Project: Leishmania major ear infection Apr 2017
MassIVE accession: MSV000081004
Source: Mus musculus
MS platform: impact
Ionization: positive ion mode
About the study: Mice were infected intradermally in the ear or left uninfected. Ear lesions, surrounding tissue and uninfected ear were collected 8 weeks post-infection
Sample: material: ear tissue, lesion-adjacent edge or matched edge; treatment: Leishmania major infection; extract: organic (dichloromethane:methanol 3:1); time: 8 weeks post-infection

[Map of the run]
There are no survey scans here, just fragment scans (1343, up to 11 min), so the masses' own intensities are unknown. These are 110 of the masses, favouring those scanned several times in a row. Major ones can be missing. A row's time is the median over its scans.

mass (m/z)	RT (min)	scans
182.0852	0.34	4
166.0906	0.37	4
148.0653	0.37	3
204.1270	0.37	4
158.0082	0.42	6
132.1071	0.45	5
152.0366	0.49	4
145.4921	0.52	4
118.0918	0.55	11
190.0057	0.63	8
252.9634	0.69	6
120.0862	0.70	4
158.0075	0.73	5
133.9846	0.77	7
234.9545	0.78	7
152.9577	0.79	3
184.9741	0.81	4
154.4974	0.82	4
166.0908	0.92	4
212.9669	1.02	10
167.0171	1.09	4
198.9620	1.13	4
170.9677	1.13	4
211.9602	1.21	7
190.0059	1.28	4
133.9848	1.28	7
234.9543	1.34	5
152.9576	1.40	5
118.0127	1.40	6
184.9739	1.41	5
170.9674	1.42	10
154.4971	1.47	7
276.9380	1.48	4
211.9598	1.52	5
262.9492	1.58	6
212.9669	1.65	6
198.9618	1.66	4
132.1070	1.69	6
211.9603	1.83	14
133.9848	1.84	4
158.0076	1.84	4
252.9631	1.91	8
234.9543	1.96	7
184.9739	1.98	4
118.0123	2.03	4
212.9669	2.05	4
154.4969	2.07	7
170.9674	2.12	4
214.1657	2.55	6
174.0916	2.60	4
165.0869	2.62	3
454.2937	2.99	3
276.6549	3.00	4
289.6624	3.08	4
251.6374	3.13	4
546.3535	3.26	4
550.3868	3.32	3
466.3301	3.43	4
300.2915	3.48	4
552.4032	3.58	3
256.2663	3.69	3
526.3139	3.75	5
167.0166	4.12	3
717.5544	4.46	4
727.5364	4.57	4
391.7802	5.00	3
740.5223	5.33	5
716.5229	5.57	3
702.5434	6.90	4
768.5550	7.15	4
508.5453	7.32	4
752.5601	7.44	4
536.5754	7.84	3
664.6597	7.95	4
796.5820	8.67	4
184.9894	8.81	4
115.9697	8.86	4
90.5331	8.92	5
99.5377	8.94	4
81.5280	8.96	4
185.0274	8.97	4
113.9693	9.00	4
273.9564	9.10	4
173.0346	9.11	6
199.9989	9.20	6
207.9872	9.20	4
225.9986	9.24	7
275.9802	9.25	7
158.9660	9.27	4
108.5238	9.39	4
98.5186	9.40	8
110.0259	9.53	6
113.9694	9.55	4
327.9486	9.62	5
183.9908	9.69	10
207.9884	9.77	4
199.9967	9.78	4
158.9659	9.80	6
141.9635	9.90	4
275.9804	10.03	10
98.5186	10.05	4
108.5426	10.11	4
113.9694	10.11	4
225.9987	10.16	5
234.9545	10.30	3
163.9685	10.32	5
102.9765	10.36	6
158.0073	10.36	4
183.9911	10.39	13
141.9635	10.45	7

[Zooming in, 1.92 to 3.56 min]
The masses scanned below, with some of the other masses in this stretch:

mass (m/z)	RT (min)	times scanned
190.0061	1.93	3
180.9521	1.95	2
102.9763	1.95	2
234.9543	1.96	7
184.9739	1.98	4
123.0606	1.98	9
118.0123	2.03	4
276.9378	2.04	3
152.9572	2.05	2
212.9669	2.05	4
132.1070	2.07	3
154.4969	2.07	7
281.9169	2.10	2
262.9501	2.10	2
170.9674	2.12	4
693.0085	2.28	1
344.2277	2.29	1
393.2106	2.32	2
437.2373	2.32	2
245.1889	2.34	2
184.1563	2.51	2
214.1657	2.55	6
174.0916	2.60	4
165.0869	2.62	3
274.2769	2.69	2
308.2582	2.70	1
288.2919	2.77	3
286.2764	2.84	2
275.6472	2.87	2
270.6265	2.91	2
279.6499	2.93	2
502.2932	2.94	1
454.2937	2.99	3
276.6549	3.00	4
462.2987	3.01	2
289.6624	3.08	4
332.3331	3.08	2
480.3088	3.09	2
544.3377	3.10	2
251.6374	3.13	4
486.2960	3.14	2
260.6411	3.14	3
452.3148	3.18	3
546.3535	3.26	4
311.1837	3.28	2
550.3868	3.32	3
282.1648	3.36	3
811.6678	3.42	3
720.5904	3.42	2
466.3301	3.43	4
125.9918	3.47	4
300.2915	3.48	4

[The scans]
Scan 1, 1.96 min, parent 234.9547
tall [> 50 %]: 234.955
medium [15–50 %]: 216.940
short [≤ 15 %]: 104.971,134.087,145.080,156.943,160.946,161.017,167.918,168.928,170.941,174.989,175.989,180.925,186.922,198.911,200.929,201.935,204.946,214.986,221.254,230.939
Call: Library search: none. No formula scored well. Neutral losses: CH2O to 204.946, 3 H2O to 180.925, CH2O2 + H2O to 170.941.

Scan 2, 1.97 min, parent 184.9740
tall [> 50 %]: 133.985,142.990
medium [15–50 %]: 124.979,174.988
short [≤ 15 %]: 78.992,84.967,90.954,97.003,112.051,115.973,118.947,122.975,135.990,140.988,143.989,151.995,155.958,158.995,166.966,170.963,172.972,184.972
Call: Reads as inorganic or metal-containing ion.

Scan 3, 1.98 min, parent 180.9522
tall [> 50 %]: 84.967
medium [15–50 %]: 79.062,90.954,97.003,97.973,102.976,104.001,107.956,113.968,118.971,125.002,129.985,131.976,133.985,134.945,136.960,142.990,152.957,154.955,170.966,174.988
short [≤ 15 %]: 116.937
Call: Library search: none. No formula scored well. Neutral losses: CO to 152.957, CH2O2 + H2O to 116.937.

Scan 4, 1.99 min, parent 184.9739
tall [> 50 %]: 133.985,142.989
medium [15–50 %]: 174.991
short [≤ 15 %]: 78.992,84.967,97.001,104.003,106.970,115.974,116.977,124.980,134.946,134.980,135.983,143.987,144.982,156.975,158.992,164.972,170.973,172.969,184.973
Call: Reads as inorganic or metal-containing ion.

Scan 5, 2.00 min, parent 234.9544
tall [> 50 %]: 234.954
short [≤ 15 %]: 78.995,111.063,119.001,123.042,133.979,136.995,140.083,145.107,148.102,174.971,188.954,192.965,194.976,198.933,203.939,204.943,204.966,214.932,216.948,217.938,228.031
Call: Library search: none. No formula scored well. Neutral losses: CH2O to 204.943, 2 H2O to 198.933.

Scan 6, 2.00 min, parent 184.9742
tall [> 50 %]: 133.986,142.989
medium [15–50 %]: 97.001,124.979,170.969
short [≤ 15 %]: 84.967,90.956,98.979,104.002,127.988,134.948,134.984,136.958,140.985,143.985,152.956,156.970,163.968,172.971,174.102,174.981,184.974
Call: Reads as inorganic or metal-containing ion.

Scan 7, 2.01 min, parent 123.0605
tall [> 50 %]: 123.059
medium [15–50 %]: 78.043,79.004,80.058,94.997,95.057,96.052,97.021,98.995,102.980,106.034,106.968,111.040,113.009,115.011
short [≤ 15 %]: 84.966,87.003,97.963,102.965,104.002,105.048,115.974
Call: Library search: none. No formula scored well. Neutral losses: NH3 to 106.034.

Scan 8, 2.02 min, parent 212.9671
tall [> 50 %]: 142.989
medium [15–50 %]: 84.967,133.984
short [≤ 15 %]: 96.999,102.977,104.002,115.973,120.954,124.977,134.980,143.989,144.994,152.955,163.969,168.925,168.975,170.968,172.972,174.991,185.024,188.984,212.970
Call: Reads as inorganic or metal-containing ion.

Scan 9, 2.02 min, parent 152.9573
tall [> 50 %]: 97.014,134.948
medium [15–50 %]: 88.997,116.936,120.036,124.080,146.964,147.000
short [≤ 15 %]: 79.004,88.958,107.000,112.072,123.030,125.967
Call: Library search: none. No formula scored well. Neutral losses: H2O to 134.948, 2 H2O to 116.936.

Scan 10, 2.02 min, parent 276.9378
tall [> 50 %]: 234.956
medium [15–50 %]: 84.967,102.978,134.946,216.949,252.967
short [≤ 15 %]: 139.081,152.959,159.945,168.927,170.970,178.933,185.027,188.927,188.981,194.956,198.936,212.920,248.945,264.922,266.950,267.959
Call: Reads as inorganic or metal-containing ion. This scan alone may not settle the call.

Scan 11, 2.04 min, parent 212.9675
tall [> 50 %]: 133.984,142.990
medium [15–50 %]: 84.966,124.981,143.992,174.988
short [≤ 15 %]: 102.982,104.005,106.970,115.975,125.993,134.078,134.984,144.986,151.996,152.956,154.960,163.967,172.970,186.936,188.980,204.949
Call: Reads as inorganic or metal-containing ion.

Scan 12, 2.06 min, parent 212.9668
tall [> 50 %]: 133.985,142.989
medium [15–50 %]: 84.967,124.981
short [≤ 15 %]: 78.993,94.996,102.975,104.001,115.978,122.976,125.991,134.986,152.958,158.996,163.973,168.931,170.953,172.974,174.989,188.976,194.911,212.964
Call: Reads as inorganic or metal-containing ion.

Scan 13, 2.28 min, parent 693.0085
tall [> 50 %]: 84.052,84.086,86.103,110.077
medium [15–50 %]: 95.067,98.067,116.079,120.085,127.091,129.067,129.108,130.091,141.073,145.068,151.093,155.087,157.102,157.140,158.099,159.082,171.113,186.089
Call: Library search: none. No formula scored well.

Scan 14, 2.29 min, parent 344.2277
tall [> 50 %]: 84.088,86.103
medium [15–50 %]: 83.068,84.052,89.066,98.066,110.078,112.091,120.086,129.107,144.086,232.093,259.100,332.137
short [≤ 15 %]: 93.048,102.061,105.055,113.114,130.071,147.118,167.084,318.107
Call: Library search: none. No formula scored well.

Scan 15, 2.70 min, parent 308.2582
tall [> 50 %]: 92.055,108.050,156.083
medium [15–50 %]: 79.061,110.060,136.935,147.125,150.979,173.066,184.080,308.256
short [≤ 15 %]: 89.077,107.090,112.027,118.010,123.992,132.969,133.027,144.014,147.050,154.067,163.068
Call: Tentative composition C19H34NO2+. Some main peaks are unassigned, so the spectrum may be mixed.

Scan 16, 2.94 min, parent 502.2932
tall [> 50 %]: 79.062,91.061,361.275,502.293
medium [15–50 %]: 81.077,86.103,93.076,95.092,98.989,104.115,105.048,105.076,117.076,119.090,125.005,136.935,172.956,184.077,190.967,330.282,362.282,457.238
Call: Tentative composition C23H46NNaO7P+. This ion alone may not settle the call.

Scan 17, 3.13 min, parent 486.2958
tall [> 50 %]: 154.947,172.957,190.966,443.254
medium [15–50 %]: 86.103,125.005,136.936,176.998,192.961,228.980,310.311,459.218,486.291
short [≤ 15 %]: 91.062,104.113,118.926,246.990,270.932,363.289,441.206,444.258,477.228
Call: Tentative composition C23H46NNaO6P+. Some main peaks are unassigned, so the spectrum may be mixed.

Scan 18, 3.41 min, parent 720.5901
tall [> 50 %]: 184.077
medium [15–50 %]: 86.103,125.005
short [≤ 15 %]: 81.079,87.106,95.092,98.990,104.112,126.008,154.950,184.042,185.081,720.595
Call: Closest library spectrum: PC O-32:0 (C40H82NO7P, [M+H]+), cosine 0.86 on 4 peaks; too weak to name it. No formula scored well.

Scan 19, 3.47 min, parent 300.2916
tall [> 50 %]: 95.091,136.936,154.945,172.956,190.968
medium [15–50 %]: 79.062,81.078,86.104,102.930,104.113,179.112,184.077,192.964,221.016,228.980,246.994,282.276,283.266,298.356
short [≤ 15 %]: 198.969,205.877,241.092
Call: Tentative composition C18H38NO2+. The call may need more than this one scan. Some main peaks are unassigned, so the spectrum may be mixed.

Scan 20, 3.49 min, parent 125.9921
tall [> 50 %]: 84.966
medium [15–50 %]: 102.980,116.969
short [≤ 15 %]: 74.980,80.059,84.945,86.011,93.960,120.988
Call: Reads as inorganic or metal-containing ion. This scan alone may not settle the call.

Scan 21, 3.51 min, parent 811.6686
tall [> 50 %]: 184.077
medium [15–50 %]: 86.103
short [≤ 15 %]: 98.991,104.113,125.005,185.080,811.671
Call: Ion C47H92N2O6P+, likely [M+H]+ of C47H91N2O6P; structure open. Likely class: Sphingolipids.
Peaks: 184.077 C12H10NO+; 811.671 C47H92N2O6P+ (precursor)

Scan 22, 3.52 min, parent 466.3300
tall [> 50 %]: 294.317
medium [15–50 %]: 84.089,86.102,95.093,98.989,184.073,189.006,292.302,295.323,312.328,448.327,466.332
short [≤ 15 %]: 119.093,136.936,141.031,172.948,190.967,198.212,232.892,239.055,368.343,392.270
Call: Tentative composition C23H49NO6P+.

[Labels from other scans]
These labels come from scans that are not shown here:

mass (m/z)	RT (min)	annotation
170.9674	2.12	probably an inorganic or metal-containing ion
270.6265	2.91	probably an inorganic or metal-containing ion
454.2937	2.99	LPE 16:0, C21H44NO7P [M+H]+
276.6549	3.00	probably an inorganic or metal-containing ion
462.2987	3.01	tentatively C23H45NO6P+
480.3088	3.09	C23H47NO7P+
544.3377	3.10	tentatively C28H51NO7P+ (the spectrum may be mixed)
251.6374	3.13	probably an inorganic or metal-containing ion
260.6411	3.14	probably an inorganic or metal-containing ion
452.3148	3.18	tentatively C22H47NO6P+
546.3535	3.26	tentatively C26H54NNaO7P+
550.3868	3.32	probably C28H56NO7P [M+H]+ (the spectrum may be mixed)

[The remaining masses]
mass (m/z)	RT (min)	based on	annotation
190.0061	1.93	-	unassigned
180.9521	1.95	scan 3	unassigned
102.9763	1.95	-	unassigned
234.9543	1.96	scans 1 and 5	unassigned
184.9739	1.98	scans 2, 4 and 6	probably an inorganic or metal-containing ion
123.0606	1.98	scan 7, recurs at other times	unassigned (perhaps background, or a peak's tail)
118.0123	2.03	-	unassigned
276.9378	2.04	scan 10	probably an inorganic or metal-containing ion
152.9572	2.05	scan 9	unassigned
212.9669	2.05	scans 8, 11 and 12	probably an inorganic or metal-containing ion
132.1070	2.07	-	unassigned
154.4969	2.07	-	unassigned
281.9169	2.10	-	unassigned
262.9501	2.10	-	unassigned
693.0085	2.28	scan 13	unassigned
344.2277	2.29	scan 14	unassigned
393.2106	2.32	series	probably a PEG-type polymer or detergent, in a series 44.026 Da apart in neutral mass
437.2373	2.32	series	probably a PEG-type polymer or detergent, in a series 44.026 Da apart in neutral mass
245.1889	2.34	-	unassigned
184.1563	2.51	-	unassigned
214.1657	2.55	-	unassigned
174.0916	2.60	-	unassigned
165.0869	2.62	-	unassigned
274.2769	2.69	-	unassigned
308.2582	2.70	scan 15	tentatively C19H34NO2+ (the spectrum may be mixed)
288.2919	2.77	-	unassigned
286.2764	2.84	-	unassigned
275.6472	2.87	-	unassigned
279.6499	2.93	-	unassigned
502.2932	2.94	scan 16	tentatively C23H46NNaO7P+
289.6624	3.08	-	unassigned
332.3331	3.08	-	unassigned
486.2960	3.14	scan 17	tentatively C23H46NNaO6P+ (the spectrum may be mixed)
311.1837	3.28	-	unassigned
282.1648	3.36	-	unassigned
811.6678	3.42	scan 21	probably C47H91N2O6P [M+H]+
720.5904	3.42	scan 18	unassigned
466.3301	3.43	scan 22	tentatively C23H49NO6P+
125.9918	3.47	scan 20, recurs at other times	probably an inorganic or metal-containing ion (perhaps background, or a peak's tail)
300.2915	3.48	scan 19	tentatively C18H38NO2+ (the spectrum may be mixed)